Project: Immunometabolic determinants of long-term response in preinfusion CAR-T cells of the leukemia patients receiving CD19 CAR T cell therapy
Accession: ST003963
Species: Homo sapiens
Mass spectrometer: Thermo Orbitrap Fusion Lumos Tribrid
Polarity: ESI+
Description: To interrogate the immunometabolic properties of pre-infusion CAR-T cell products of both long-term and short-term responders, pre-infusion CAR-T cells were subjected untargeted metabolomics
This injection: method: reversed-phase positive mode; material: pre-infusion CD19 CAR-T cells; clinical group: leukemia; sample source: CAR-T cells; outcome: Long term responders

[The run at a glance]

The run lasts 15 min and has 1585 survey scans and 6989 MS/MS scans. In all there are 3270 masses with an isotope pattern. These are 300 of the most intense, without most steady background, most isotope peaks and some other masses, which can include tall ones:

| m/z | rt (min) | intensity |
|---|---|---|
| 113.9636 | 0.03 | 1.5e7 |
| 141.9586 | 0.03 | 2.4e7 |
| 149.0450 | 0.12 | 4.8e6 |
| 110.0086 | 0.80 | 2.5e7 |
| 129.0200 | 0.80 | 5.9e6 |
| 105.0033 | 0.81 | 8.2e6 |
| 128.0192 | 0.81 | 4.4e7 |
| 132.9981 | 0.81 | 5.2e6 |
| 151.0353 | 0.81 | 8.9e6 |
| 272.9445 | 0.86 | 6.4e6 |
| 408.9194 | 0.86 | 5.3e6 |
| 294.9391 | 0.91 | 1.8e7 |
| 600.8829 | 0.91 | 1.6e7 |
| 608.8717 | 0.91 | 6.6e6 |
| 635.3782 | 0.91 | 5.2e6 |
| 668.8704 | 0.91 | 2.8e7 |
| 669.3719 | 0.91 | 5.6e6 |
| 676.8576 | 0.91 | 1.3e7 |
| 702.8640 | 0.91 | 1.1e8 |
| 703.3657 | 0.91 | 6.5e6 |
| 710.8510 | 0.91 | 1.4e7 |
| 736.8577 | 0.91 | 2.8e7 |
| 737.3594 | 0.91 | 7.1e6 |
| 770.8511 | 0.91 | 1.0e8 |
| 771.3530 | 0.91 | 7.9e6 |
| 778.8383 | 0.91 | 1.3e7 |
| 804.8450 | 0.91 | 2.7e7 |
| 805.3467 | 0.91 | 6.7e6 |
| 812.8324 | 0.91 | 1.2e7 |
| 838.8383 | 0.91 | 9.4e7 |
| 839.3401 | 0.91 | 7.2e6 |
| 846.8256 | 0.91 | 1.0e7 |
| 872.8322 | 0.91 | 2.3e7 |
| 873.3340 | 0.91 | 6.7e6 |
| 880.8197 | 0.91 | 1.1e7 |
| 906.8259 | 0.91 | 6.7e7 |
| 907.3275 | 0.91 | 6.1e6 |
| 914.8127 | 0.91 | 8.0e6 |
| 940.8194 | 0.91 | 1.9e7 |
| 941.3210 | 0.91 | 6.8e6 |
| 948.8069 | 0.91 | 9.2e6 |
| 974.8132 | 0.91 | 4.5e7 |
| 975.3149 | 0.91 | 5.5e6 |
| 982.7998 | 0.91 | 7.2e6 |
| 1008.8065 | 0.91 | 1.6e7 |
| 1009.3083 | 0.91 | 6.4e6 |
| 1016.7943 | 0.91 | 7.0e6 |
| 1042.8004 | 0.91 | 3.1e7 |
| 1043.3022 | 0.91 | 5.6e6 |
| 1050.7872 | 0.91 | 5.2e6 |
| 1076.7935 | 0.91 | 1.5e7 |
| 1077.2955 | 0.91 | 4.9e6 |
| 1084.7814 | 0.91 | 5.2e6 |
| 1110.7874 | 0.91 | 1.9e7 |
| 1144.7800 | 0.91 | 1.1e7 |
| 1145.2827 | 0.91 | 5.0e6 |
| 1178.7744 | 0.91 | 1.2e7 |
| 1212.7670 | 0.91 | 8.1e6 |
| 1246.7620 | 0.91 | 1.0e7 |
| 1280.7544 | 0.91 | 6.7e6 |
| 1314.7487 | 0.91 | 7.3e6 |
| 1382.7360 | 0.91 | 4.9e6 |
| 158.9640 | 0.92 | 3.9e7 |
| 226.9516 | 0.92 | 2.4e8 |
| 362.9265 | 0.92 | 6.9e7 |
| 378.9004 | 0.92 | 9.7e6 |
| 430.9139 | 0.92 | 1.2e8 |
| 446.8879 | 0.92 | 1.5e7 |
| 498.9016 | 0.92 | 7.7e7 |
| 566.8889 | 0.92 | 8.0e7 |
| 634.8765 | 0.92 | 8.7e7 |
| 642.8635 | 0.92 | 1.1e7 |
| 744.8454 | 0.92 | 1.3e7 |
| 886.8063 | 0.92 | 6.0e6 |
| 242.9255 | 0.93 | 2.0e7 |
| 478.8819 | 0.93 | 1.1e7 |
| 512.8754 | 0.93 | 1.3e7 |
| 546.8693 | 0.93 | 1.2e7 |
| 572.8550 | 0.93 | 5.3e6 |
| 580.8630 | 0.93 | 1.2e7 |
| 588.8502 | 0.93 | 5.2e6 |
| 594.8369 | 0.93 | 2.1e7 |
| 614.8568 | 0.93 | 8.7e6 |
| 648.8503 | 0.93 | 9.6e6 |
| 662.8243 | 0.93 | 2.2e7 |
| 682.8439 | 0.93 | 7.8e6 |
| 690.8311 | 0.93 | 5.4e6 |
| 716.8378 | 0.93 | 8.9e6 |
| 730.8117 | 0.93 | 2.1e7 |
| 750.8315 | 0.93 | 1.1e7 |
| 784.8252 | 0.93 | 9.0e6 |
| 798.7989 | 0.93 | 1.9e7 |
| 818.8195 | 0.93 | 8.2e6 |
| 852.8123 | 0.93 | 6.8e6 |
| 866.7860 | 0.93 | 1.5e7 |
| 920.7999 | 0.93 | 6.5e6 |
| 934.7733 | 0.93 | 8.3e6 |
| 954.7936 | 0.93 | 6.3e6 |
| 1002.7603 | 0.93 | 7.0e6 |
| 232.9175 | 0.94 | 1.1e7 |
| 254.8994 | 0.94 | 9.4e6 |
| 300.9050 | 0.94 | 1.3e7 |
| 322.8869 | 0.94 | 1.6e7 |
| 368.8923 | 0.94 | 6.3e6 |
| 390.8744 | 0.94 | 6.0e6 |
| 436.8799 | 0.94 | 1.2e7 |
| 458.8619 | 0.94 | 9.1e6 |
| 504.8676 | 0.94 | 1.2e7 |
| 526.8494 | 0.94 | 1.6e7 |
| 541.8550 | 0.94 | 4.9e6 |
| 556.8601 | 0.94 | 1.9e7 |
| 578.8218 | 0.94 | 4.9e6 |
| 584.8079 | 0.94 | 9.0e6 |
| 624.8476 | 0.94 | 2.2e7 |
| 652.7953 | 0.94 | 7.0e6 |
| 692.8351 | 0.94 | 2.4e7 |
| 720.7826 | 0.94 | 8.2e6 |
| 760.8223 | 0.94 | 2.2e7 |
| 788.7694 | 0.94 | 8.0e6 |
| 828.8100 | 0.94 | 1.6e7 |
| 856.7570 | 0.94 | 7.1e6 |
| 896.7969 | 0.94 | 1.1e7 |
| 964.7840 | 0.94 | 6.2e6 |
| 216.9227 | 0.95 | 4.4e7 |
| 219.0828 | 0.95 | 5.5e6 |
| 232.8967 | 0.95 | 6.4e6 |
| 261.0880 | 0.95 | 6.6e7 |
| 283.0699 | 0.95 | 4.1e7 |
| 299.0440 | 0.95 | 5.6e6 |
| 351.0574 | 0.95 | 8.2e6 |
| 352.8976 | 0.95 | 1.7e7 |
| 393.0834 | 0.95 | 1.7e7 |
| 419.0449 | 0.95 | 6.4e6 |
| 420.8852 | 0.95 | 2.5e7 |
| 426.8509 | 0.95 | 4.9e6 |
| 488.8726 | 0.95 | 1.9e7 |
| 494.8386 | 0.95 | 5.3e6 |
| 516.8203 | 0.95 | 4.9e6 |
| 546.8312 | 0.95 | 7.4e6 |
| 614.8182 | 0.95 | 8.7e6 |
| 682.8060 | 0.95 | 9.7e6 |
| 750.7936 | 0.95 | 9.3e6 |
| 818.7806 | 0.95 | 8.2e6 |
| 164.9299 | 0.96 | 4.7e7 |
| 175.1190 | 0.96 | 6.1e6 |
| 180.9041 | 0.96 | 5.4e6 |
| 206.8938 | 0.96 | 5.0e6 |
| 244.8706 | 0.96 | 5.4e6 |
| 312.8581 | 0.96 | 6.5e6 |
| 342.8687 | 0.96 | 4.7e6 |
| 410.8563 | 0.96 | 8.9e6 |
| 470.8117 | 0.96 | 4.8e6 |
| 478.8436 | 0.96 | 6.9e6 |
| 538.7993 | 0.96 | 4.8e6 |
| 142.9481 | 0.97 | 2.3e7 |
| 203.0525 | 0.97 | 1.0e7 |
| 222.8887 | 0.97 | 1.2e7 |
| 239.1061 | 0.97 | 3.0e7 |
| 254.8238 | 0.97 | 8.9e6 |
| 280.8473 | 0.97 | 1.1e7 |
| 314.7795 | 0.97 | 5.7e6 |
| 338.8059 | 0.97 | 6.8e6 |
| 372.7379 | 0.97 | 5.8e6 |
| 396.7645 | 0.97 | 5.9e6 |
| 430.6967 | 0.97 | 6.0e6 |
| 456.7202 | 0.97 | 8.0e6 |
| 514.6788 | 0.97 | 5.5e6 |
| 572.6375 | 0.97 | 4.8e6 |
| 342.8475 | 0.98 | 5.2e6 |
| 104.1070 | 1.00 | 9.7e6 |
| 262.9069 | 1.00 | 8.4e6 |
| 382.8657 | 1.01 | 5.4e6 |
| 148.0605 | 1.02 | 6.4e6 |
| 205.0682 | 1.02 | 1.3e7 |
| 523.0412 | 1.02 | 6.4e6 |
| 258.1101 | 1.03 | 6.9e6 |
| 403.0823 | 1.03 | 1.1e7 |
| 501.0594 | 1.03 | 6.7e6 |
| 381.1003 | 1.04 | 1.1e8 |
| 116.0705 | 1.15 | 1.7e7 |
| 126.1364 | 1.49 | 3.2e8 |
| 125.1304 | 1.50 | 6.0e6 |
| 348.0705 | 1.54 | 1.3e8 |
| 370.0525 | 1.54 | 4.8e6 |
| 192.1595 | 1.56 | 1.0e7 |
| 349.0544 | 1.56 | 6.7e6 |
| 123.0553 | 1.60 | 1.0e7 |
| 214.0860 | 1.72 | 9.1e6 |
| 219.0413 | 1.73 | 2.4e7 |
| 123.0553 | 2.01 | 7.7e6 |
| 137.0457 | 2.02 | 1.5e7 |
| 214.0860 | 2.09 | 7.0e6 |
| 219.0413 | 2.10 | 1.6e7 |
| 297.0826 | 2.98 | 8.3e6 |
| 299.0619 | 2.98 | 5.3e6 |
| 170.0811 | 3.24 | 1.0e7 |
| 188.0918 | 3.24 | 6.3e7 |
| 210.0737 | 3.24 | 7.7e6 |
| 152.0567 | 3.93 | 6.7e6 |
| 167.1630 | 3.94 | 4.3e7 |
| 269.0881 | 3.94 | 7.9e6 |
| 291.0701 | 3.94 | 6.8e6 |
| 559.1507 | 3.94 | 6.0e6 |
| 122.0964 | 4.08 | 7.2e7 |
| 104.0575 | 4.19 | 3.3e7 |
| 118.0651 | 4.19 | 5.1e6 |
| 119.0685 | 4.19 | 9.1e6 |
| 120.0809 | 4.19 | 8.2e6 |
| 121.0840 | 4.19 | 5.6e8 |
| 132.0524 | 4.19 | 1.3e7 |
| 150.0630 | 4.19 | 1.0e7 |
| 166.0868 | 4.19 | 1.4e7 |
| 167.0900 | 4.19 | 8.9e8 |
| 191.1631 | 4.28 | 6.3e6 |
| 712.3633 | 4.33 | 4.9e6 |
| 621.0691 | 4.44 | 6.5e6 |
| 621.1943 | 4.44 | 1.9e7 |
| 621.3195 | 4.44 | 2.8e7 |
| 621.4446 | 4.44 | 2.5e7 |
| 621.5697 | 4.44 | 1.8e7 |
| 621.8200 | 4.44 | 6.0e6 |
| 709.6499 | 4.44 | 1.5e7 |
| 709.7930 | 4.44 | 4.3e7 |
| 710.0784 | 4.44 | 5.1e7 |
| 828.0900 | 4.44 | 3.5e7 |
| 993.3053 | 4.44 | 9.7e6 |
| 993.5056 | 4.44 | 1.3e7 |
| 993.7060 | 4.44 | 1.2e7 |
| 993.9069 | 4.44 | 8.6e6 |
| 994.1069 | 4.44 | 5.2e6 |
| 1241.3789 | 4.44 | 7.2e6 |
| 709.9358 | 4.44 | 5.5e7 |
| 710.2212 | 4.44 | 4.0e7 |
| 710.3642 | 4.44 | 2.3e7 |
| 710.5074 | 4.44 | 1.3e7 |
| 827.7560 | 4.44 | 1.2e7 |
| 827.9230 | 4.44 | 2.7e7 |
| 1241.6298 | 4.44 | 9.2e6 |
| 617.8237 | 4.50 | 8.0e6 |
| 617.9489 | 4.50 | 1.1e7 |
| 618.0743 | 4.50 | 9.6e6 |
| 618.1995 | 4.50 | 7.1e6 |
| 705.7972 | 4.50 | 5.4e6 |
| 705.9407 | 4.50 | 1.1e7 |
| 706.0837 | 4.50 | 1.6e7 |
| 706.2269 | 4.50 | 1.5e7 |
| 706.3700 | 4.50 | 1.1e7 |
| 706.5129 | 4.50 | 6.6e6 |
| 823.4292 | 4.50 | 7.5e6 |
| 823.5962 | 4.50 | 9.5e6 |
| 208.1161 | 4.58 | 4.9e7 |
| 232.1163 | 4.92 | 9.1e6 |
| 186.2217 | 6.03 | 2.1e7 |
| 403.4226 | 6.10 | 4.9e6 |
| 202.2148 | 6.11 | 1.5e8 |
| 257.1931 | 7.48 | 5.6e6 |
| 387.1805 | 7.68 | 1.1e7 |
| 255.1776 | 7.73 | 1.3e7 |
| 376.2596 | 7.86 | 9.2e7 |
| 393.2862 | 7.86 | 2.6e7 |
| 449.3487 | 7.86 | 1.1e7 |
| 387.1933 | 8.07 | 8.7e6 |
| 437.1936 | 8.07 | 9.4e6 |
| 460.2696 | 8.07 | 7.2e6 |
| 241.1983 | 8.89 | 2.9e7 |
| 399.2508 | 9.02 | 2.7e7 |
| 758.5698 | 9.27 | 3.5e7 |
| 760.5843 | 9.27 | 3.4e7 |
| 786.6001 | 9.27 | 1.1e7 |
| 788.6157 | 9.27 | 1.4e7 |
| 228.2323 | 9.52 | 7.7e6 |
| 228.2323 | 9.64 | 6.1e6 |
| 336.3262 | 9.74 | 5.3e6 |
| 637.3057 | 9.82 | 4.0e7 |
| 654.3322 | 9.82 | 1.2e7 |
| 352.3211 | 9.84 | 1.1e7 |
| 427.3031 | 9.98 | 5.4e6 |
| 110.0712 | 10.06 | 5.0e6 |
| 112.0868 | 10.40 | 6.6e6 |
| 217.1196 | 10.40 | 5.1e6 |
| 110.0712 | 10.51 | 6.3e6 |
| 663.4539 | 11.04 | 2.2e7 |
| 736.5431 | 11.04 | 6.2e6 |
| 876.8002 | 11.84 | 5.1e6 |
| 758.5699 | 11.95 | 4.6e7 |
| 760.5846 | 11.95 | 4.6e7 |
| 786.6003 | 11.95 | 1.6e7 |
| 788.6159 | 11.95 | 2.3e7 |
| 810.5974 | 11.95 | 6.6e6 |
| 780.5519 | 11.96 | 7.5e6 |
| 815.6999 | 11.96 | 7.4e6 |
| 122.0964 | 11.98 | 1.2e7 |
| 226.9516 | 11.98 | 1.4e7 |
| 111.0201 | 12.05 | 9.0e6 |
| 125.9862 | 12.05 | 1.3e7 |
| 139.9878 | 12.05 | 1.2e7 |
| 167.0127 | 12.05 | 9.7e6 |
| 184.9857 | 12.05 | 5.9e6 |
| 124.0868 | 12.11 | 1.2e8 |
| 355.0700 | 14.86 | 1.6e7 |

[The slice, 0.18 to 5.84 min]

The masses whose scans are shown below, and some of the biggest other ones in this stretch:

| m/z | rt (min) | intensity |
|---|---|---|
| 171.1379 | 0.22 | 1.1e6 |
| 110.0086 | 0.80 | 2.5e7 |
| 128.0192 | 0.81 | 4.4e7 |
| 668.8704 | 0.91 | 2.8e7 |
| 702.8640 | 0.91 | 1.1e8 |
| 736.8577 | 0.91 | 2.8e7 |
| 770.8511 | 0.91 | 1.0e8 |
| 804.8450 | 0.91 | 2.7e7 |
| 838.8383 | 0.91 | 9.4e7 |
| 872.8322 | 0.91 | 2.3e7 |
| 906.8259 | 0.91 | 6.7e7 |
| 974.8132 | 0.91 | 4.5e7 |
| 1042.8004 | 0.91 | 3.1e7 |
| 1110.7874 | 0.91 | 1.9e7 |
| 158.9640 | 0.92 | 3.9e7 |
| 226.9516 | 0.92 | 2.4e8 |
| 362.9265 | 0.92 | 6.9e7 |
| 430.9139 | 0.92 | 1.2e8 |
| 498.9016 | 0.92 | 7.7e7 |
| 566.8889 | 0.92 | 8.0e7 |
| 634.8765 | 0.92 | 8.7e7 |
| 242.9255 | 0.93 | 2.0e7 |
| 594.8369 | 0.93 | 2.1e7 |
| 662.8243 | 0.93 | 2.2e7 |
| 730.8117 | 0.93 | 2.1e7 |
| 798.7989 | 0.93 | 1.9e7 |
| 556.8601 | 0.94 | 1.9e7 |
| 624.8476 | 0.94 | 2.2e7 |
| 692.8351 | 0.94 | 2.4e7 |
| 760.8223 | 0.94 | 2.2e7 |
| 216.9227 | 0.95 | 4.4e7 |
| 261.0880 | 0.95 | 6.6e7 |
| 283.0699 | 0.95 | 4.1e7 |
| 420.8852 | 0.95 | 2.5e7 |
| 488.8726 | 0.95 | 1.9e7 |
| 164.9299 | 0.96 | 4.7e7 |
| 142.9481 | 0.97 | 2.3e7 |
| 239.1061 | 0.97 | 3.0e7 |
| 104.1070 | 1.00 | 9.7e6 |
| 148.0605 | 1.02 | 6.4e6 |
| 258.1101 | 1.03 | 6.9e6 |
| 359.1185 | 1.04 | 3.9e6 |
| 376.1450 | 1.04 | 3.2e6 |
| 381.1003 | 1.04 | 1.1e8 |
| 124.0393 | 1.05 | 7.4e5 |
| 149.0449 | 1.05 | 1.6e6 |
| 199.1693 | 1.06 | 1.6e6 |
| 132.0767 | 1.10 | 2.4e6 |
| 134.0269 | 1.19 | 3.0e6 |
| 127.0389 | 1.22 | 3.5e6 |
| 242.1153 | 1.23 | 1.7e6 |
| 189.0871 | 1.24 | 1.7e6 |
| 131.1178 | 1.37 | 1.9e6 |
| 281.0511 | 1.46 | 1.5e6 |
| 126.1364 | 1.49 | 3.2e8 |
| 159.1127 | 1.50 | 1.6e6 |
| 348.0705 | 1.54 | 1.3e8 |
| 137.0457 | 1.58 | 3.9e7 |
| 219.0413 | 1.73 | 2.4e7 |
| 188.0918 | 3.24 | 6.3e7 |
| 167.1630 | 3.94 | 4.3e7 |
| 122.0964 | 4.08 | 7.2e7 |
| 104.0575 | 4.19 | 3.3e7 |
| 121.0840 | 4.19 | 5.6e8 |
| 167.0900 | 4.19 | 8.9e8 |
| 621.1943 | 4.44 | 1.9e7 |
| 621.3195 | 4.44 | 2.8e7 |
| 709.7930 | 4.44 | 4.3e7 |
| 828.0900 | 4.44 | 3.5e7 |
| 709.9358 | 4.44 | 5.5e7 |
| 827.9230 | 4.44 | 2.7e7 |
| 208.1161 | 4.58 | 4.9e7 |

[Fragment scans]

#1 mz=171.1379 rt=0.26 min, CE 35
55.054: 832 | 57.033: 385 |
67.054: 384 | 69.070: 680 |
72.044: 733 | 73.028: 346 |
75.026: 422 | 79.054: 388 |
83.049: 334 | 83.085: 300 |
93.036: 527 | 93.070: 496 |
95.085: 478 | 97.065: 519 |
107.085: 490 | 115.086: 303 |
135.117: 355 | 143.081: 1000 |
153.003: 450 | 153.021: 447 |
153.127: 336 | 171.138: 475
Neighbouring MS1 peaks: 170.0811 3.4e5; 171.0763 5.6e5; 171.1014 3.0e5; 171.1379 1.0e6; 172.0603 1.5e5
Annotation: Composition C10H19O2+; not identified further. The spectrum may be mixed.
Assigned peaks:
  m/z 55.054 C4H7+
  m/z 57.033 C3H5O+
  m/z 67.054 C5H7+
  m/z 69.070 C5H9+
  m/z 73.028 C3H5O2+ (loss of C7H14)
  m/z 79.054 C6H7+
  m/z 83.049 C5H7O+ (loss of C5H12O)
  m/z 83.085 C6H11+ (loss of C4H8O2)
  m/z 93.070 C7H9+
  m/z 95.085 C7H11+ (loss of C3H8O2)
  m/z 97.065 C6H9O+ (loss of C4H10O)
  m/z 107.085 C8H11+
  m/z 135.117 C10H15+ (loss of 2 H2O)
  m/z 153.127 C10H17O+ (loss of H2O)
  m/z 171.138 precursor

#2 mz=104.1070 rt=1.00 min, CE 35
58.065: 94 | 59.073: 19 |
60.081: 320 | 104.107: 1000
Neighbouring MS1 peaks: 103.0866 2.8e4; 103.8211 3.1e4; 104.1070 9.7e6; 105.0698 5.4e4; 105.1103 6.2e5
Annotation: Composition C5H14NO+; not identified further. Class: Organonitrogen compounds. Possibly formed in the source.
Assigned peaks:
  m/z 58.065 C3H8N+ (loss of C2H6O)
  m/z 60.081 C3H10N+ (loss of C2H4O)
  m/z 104.107 precursor

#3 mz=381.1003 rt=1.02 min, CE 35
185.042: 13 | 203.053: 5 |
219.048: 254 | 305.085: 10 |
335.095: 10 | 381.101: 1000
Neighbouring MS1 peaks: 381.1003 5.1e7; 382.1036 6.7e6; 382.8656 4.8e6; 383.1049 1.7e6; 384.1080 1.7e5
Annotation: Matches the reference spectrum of Lactobionic acid. Formula C12H22O12, ion [M+Na]+, structure O=C(O)C(O)C(O)C(OC1OC(CO)C(O)C(O)C1O)C(O)CO. Stereochemistry is not determined. (Lipids and lipid-like molecules / Fatty Acyls).
Assigned peaks:
  m/z 185.042 C6H10NaO5+
  m/z 203.053 C6H12NaO6+
  m/z 219.048 C6H12NaO7+
  m/z 305.085 C10H18NaO9+ (loss of C2H4O3)
  m/z 335.095 C11H20NaO10+ (loss of CH2O2)
  m/z 381.101 precursor

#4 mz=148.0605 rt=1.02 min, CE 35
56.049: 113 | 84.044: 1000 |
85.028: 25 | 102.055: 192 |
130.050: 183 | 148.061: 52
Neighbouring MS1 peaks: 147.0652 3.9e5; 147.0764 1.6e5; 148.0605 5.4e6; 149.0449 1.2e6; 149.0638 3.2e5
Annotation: Putatively glutamic acid (C5H9NO4, [M+H]+): NC(CCC(=O)O)C(=O)O. (Organic acids and derivatives > Carboxylic acids and derivatives).
Assigned peaks:
  m/z 56.049 C3H6N+ (loss of C2H4O4)
  m/z 84.044 C4H6NO+ (loss of CH2O2 + H2O)
  m/z 85.028 C4H5O2+ (loss of CH5NO2)
  m/z 102.055 C4H8NO2+ (loss of CH2O2)
  m/z 130.050 C5H8NO3+ (loss of H2O)
  m/z 148.061 precursor

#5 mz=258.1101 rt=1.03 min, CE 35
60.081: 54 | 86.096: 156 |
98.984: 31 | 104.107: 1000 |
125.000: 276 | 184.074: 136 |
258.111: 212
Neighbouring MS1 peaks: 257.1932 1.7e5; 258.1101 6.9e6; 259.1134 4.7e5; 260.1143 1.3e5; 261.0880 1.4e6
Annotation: [M+H]+, C8H20NO6P, C[N+](C)(C)CCOP(=O)([O-])OCC(O)CO, Glycero-3-phosphocholine [level 2]. Class: Glycerophospholipids.
Assigned peaks:
  m/z 60.081 C3H10N+
  m/z 86.096 C5H12N+
  m/z 98.984 H4O4P+
  m/z 104.107 C5H14NO+
  m/z 125.000 C2H6O4P+
  m/z 184.074 C5H15NO4P+ (loss of C3H6O2)
  m/z 258.111 precursor

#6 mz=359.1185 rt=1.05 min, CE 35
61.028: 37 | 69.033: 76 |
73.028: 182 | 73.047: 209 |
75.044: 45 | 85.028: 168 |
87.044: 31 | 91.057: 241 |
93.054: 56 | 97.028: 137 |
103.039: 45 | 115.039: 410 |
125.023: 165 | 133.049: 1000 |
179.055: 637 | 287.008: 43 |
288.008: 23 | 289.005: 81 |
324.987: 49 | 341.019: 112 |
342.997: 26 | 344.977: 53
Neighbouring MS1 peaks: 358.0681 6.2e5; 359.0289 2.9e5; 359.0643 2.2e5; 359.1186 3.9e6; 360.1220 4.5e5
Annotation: Elutes with scan 3, and together they fit one molecule, C12H22O12, as [M+Na]+ there and [M+H]+ here. Lactobionic acid, O=C(O)C(O)C(O)C(OC1OC(CO)C(O)C(O)C1O)C(O)CO or a close isomer (C12H22O12, [M+H]+). Class: Fatty Acyls.
Assigned peaks:
  m/z 69.033 C4H5O+
  m/z 73.028 C3H5O2+
  m/z 75.044 C3H7O2+
  m/z 85.028 C4H5O2+
  m/z 93.054 C3H9O3+
  m/z 97.028 C5H5O2+
  m/z 103.039 C4H7O3+
  m/z 115.039 C5H7O3+
  m/z 125.023 C6H5O3+
  m/z 133.049 C5H9O4+
  m/z 179.055 C6H11O6+
Possible structures for C12H22O12 [M+H]+ (probability):
  Lactobionic acid, O=C(O)C(O)C(O)C(OC1OC(CO)C(O)C(O)C1O)C(O)CO 0.31
  melibionic acid, O=C(O)C(O)C(O)C(O)C(O)COC1OC(CO)C(O)C(O)C1O 0.04
  other 0.65

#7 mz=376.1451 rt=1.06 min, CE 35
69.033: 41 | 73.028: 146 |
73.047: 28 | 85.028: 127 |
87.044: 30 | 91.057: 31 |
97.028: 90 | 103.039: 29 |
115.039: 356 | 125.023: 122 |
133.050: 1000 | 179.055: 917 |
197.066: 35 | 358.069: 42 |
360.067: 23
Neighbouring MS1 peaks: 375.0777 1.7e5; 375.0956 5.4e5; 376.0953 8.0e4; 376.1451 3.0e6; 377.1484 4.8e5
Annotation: Elutes with scan 3, and the two masses fit one molecule, C12H22O12, as [M+Na]+ there and [M+NH4]+ here. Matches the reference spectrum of Lactobionic acid. Formula C12H22O12, ion [M+NH4]+, structure O=C(O)C(O)C(O)C(OC1OC(CO)C(O)C(O)C1O)C(O)CO. Regioisomers cannot be ruled out by MS2. Compound class: Lipids and lipid-like molecules / Fatty Acyls.
Assigned peaks:
  m/z 69.033 C4H5O+
  m/z 73.028 C3H5O2+
  m/z 85.028 C4H5O2+
  m/z 87.044 C4H7O2+
  m/z 97.028 C5H5O2+
  m/z 103.039 C4H7O3+
  m/z 115.039 C5H7O3+
  m/z 125.023 C6H5O3+
  m/z 133.050 C5H9O4+
  m/z 179.055 C6H11O6+
  m/z 197.066 C6H13O7+

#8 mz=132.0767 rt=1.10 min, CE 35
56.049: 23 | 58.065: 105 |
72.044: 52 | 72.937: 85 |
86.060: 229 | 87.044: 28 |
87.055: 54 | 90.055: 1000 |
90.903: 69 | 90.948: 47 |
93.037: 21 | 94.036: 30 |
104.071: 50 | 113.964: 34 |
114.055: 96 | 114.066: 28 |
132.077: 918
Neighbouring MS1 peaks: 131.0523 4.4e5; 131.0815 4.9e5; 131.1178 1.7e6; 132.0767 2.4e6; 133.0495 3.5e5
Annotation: C4H9N3O2, [M+H]+: Creatine or an isomer (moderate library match). CN(CC(=O)O)C(=N)N. Compound class: Organic acids and derivatives > Carboxylic acids and derivatives.
Assigned peaks:
  m/z 58.065 C3H8N+ (loss of CH2N2O2)
  m/z 87.055 C3H7N2O+ (loss of CH3NO)
  m/z 90.055 C3H8NO2+ (loss of CH2N2)
  m/z 114.066 C4H8N3O+ (loss of H2O)
  m/z 132.077 precursor

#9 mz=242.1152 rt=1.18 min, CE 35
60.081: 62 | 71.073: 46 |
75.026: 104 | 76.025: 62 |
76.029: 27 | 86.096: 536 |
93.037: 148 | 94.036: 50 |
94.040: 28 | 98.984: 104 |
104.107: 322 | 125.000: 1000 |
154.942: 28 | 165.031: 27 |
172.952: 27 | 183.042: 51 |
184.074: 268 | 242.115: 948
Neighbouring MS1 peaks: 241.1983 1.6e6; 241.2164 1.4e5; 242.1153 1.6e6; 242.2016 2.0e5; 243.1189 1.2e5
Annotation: Composition C8H21NO5P+; not identified further.
Assigned peaks:
  m/z 60.081 C3H10N+
  m/z 86.096 C5H12N+
  m/z 98.984 H4O4P+
  m/z 104.107 C5H14NO+
  m/z 125.000 C2H6O4P+
  m/z 183.042 C5H12O5P+ (loss of C3H9N)
  m/z 184.074 C5H15NO4P+ (loss of C3H6O)
  m/z 242.115 precursor
Possible structures (probability):
  C[N+](C)(C)CCOP(=O)(O)OCCCO as [M+H]+ 0.17
  CC(O)COP(=O)([O-])OCC[N+](C)(C)C as [M+H]+ (in silico) 0.10
  CC(CO)OP(=O)([O-])OCC[N+](C)(C)C as [M+H]+ (in silico) 0.05
  other 0.68

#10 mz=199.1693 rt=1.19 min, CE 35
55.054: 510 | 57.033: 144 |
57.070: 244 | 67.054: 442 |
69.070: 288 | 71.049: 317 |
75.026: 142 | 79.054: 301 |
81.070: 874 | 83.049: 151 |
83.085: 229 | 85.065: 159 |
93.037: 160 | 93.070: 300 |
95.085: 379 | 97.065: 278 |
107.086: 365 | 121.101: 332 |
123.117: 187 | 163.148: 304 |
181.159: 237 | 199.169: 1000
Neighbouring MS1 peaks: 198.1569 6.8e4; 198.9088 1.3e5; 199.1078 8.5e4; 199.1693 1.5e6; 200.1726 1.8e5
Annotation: Composition C12H23O2+; not identified further.
Assigned peaks:
  m/z 55.054 C4H7+
  m/z 57.033 C3H5O+
  m/z 57.070 C4H9+
  m/z 67.054 C5H7+
  m/z 69.070 C5H9+
  m/z 71.049 C4H7O+
  m/z 79.054 C6H7+
  m/z 81.070 C6H9+
  m/z 83.049 C5H7O+
  m/z 83.085 C6H11+
  m/z 85.065 C5H9O+
  m/z 93.070 C7H9+
  m/z 95.085 C7H11+
  m/z 97.065 C6H9O+
  m/z 107.086 C8H11+
  m/z 121.101 C9H13+
  m/z 123.117 C9H15+ (loss of C3H8O2)
  m/z 163.148 C12H19+ (loss of 2 H2O)
  m/z 181.159 C12H21O+ (loss of H2O)
  m/z 199.169 precursor

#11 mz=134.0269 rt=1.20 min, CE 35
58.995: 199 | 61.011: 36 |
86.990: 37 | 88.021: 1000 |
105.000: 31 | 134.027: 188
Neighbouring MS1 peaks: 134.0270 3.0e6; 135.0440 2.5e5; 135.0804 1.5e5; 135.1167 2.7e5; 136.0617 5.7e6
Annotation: Putatively Thiazolidine-4-carboxylic acid (C4H7NO2S, [M+H]+): O=C(O)C1CSCN1. Compound class: Carboxylic acids and derivatives.
Assigned peaks:
  m/z 58.995 C2H3S+ (loss of C2H5NO2)
  m/z 61.011 C2H5S+ (loss of C2H3NO2)
  m/z 86.990 C3H3OS+ (loss of CH5NO)
  m/z 88.021 C3H6NS+ (loss of CH2O2)
  m/z 105.000 C3H5O2S+ (loss of CH3N)
  m/z 134.027 precursor

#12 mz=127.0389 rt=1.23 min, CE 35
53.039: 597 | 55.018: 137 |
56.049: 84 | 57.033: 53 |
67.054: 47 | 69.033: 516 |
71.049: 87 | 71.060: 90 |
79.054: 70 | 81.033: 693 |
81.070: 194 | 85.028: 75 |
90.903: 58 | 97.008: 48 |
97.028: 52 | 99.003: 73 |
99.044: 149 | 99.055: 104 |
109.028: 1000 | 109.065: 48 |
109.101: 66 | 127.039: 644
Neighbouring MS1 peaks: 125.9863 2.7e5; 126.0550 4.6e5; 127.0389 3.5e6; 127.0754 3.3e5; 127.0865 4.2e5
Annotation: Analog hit: 3,4-dihydroxyphenylglycol | OCC(O)c1ccc(O)c(O)c1 | [M+H-H2O]+ | delta -26.0157 | -C2H2. Ion formula C6H7O3+. Treat the relationship as a lead only.
Assigned peaks:
  m/z 53.039 C4H5+ (loss of C2H2O3)
  m/z 57.033 C3H5O+ (loss of C3H2O2)
  m/z 69.033 C4H5O+ (loss of C2H2O2)
  m/z 71.049 C4H7O+ (loss of C2O2)
  m/z 81.033 C5H5O+ (loss of CH2O2)
  m/z 85.028 C4H5O2+ (loss of C2H2O)
  m/z 97.028 C5H5O2+ (loss of CH2O)
  m/z 99.044 C5H7O2+ (loss of CO)
  m/z 109.028 C6H5O2+ (loss of H2O)
  m/z 127.039 precursor

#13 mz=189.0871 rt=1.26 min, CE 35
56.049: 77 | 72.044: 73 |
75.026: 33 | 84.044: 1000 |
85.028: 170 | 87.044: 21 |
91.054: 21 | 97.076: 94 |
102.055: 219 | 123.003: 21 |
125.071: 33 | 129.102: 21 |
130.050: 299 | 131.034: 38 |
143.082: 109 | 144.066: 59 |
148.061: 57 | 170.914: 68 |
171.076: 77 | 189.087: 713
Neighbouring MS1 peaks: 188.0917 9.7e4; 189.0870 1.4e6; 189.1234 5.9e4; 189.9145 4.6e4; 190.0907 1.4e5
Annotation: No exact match. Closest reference: N-carbamyl-glutamine, NC(=O)NC(CCC(=O)O)C(=O)O ([M+H]+ 191.0662), shifted by -1.9793 (+CH2 -O). Likely C7H12N2O4, observed as [M+H]+. Treat the relationship as a lead only.
Assigned peaks:
  m/z 56.049 C3H6N+
  m/z 84.044 C4H6NO+
  m/z 85.028 C4H5O2+
  m/z 102.055 C4H8NO2+ (loss of C3H5NO2)
  m/z 130.050 C5H8NO3+ (loss of C2H5NO)
  m/z 143.082 C6H11N2O2+ (loss of CH2O2)
  m/z 148.061 C5H10NO4+ (loss of C2H3N)
  m/z 171.076 C7H11N2O3+ (loss of H2O)
  m/z 189.087 precursor

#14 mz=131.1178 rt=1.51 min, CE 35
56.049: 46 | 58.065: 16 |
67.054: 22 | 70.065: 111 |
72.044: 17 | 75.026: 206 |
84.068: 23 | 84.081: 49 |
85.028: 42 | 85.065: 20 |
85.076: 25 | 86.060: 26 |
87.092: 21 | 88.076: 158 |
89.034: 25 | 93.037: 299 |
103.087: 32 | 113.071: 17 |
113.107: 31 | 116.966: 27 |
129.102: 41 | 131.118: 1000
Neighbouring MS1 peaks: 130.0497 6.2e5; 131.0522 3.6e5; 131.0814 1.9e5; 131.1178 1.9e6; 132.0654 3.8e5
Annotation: Composition C6H15N2O+; not identified further. Possibly formed in the source.

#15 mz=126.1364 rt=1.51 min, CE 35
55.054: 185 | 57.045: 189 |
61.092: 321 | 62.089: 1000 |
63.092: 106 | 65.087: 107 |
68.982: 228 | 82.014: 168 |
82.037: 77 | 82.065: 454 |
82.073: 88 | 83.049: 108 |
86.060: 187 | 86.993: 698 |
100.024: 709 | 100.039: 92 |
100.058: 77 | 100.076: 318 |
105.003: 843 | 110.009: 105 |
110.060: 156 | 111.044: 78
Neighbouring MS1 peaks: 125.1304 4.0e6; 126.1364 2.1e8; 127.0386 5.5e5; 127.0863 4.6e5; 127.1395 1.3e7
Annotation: No confident formula. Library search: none.

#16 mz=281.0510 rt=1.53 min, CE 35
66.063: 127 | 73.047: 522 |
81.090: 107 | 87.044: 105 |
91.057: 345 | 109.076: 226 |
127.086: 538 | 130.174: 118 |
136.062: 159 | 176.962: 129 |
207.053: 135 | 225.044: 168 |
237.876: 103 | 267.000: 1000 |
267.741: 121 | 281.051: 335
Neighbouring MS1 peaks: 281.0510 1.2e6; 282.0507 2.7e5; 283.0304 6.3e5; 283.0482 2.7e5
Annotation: Reads as siloxane background ion.

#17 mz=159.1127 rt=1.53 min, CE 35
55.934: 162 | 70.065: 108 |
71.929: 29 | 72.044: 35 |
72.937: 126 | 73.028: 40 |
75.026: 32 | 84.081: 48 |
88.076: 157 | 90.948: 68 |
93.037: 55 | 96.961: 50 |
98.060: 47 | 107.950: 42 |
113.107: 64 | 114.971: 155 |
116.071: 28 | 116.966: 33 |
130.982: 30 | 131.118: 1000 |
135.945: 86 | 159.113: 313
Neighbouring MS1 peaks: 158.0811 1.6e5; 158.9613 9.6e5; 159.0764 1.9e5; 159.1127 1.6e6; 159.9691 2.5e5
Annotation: [M+H]+ of C7H14N2O2; a weak lead is 4-(2-hydroxyethyl)piperazine-1-carbaldehyde, O=CN1CCN(CCO)CC1 or something close to it.
Assigned peaks:
  m/z 70.065 C4H8N+ (loss of C3H7NO2)
  m/z 84.081 C5H10N+ (loss of C2H5NO2)
  m/z 88.076 C4H10NO+ (loss of C3H5NO)
  m/z 98.060 C5H8NO+ (loss of C2H7NO)
  m/z 113.107 C6H13N2+ (loss of CH2O2)
  m/z 131.118 C6H15N2O+ (loss of CO)
  m/z 159.113 precursor
Possible structures for C7H14N2O2 [M+H]+ (probability):
  4-(2-hydroxyethyl)piperazine-1-carbaldehyde, O=CN1CCN(CCO)CC1 0.42
  2-(2-hydroxyethyl)piperazine-1-carbaldehyde, O=CN1CCNCC1CCO 0.03
  other 0.55

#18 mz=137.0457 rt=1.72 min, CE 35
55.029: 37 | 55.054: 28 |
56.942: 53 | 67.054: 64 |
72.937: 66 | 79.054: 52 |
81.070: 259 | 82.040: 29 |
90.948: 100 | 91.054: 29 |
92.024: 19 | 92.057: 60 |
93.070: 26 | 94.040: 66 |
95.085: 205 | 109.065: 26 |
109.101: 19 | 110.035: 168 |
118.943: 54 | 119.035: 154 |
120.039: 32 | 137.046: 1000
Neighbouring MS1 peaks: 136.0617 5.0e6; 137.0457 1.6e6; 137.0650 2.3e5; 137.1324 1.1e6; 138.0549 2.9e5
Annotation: Likely Hypoxanthine, Oc1ncnc2nc[nH]c12 (C5H4N4O, [M+H]+). The spectrum may be mixed.

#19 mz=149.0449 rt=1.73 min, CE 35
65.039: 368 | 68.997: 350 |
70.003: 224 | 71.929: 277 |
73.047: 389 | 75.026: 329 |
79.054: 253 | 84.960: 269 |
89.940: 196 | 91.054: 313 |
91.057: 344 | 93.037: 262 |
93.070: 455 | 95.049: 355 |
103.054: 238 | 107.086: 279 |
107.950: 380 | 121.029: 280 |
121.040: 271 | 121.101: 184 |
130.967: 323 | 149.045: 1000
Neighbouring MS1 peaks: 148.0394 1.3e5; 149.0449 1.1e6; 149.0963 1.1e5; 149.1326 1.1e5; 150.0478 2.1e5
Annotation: The ion at 75.026 would be the monomer if this is a proton-bound dimer. Low-mass fragments fit 95.049 C6H7O+, 79.054 C6H7+. No confident formula. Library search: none.

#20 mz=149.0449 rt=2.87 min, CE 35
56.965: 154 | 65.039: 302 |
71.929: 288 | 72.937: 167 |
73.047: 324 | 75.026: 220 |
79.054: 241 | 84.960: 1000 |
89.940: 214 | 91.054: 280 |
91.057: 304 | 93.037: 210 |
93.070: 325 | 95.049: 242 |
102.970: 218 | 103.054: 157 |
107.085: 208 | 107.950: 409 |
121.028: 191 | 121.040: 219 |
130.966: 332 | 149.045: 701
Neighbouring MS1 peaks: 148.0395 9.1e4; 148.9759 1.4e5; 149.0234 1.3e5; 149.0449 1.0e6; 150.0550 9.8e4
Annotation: Best ion formula, uncertain: C5H9O5+. The call may need more than this one scan. Much of the strong signal is not assigned to this ion.

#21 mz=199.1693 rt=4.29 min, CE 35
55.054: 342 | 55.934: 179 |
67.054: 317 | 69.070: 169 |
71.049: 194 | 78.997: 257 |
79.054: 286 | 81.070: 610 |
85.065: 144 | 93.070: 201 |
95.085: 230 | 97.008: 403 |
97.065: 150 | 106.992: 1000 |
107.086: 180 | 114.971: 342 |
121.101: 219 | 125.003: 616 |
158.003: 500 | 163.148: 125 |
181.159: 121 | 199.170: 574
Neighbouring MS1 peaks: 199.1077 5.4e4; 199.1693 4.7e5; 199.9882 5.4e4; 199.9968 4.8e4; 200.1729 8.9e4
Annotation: C12H23O2+; most likely C12H22O2 as [M+H]+. No structure assigned.
Assigned peaks:
  m/z 55.054 C4H7+
  m/z 67.054 C5H7+
  m/z 69.070 C5H9+
  m/z 71.049 C4H7O+
  m/z 79.054 C6H7+
  m/z 81.070 C6H9+
  m/z 85.065 C5H9O+
  m/z 93.070 C7H9+
  m/z 95.085 C7H11+
  m/z 97.065 C6H9O+
  m/z 107.086 C8H11+
  m/z 121.101 C9H13+
  m/z 163.148 C12H19+ (loss of 2 H2O)
  m/z 181.159 C12H21O+ (loss of H2O)
  m/z 199.170 precursor

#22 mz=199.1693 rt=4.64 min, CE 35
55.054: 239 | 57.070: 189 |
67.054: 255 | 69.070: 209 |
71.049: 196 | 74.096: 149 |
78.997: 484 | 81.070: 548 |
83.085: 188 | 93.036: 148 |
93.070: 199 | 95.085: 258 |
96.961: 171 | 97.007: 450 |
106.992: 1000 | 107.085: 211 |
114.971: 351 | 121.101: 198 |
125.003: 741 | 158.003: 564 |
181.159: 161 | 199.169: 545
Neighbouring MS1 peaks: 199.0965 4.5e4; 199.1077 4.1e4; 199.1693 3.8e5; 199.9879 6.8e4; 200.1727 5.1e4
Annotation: C12H23O2+; most likely C12H22O2 as [M+H]+. No structure assigned. Much of the strong signal is not assigned to this ion.

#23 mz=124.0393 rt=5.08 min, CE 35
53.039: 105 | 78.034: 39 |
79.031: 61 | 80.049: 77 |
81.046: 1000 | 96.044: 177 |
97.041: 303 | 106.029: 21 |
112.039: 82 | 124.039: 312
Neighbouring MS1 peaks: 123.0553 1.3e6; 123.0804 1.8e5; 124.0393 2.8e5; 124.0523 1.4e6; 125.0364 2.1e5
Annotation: C6H6NO2+; most likely C6H5NO2 as [M+H]+. No structure assigned. The spectrum may be mixed.

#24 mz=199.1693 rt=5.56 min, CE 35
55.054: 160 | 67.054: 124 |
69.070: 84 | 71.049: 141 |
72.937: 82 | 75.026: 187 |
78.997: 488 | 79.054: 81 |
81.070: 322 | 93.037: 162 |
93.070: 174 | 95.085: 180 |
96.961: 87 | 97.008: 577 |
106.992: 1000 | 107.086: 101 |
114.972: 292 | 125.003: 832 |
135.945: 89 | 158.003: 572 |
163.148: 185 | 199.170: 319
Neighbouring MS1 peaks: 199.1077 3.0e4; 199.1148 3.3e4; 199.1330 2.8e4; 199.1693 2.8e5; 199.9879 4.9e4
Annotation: C12H23O2+; most likely C12H22O2 as [M+H]+. No structure assigned. Much of the strong signal is not assigned to this ion.

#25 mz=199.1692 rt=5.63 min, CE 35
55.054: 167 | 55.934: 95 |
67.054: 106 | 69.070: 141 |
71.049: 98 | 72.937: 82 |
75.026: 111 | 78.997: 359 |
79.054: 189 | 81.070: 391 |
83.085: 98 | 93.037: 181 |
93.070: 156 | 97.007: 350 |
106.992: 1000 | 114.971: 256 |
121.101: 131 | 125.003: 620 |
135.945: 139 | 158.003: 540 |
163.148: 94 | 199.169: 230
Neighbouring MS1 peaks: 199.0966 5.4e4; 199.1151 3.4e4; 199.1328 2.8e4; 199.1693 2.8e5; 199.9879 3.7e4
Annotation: C12H23O2+; most likely C12H22O2 as [M+H]+. No structure assigned. Much of the strong signal is not assigned to this ion.

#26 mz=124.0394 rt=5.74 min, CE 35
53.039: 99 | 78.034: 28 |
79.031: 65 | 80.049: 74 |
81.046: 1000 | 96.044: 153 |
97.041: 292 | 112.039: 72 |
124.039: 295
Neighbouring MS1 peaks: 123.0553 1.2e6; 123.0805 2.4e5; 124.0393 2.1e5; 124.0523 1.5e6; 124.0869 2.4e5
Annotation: C6H6NO2+; most likely C6H5NO2 as [M+H]+. No structure assigned. The spectrum may be mixed.

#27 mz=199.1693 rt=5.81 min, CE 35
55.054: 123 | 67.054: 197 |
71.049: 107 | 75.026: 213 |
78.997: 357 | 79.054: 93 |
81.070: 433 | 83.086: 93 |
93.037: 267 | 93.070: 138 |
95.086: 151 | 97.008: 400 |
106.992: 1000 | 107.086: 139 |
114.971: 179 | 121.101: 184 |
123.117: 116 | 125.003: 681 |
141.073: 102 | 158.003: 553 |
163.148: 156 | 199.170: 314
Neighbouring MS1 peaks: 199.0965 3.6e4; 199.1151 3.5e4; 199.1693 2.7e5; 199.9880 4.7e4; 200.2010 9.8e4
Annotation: C12H23O2+; most likely C12H22O2 as [M+H]+. No structure assigned. Much of the strong signal is not assigned to this ion.

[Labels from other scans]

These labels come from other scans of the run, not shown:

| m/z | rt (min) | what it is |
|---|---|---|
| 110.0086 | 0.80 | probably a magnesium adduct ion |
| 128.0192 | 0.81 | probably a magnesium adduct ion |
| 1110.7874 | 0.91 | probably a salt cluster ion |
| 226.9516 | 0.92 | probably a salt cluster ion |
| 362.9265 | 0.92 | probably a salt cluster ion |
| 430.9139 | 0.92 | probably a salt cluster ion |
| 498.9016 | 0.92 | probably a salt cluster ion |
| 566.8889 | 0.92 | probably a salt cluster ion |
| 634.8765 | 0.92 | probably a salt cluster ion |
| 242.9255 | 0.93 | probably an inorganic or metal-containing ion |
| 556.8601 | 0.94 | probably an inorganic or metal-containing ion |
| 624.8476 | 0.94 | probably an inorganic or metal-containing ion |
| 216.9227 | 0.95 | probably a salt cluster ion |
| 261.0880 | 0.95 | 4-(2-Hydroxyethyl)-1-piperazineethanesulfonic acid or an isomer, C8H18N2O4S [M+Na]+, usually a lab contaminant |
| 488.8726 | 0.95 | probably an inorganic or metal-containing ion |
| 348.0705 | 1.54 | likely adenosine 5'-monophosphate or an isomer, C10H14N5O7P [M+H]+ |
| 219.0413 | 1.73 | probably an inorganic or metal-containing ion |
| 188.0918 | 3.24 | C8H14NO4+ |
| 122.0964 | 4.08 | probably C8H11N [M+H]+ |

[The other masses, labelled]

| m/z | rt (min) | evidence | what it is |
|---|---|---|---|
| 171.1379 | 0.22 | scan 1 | C10H19O2+ (the spectrum may be mixed) |
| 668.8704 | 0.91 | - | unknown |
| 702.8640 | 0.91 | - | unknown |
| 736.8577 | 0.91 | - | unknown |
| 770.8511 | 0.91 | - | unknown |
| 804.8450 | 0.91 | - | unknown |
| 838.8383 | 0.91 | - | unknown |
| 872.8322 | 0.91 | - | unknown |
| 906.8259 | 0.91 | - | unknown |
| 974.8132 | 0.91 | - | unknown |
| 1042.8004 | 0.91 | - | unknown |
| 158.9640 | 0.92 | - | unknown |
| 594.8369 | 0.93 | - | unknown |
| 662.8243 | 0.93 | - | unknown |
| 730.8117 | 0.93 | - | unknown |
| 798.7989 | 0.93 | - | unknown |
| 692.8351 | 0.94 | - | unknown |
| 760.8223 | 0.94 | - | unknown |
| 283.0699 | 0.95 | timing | probably [M+2Na-H]+ of the molecule that gives 261.0880 (C8H18N2O4S), usually a lab contaminant |
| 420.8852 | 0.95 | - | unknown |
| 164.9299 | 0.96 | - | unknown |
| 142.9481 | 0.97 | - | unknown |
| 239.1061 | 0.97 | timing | probably [M+H]+ of the molecule that gives 261.0880 (C8H18N2O4S), usually a lab contaminant |
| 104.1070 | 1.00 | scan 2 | C5H14NO+ |
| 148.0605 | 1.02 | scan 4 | putatively glutamic acid, C5H9NO4 [M+H]+ |
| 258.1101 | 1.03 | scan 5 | putatively Glycero-3-phosphocholine, C8H20NO6P [M+H]+ |
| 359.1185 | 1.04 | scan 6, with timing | probably [M+H]+ of the molecule that gives 381.1003 (putatively Lactobionic acid or an isomer) |
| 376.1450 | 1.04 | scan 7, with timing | probably [M+NH4]+ of the molecule that gives 381.1003 (putatively Lactobionic acid or an isomer) |
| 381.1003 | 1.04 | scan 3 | putatively Lactobionic acid or an isomer, C12H22O12 [M+Na]+ |
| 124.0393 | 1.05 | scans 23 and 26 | probably C6H5NO2 [M+H]+ (the spectrum may be mixed) |
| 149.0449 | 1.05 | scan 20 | tentatively C5H9O5+ (the spectrum may be mixed) |
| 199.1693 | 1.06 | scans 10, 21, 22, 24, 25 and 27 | probably C12H22O2 [M+H]+ |
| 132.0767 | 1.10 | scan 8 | tentatively Creatine or an isomer, C4H9N3O2 [M+H]+ |
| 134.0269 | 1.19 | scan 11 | putatively Thiazolidine-4-carboxylic acid, C4H7NO2S [M+H]+ |
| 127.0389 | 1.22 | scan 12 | C6H7O3+ |
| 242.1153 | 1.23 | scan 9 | C8H21NO5P+ |
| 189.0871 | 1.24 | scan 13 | probably C7H12N2O4 [M+H]+ |
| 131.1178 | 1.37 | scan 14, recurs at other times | probably C6H15N2O+ (perhaps background, or a peak's tail) |
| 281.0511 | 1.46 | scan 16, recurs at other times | probably a siloxane background ion (perhaps background, or a peak's tail) |
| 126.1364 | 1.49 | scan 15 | unknown |
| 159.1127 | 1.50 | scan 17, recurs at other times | tentatively 4-(2-hydroxyethyl)piperazine-1-carbaldehyde or an isomer, C7H14N2O2 [M+H]+, usually a lab contaminant (perhaps background, or a peak's tail) |
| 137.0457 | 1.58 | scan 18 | likely Hypoxanthine, C5H4N4O [M+H]+ (the spectrum may be mixed) |
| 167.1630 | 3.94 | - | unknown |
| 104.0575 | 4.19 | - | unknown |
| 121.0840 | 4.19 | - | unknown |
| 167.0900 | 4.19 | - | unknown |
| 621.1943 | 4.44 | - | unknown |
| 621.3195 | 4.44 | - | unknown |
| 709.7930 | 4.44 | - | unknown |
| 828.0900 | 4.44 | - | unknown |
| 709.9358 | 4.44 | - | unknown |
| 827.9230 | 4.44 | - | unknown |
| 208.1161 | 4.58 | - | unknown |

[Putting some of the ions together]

- At 0.95 min, 3 masses probably come from one molecule, 4-(2-Hydroxyethyl)-1-piperazineethanesulfonic acid or an isomer (C8H18N2O4S), usually a lab contaminant: 261.0880 [M+Na]+, 239.1061 [M+H]+ and 283.0699 [M+2Na-H]+.
- At 1.04 min, 3 masses probably come from one molecule, putatively Lactobionic acid or an isomer (C12H22O12): 381.1003 [M+Na]+, 359.1185 [M+H]+ and 376.1450 [M+NH4]+.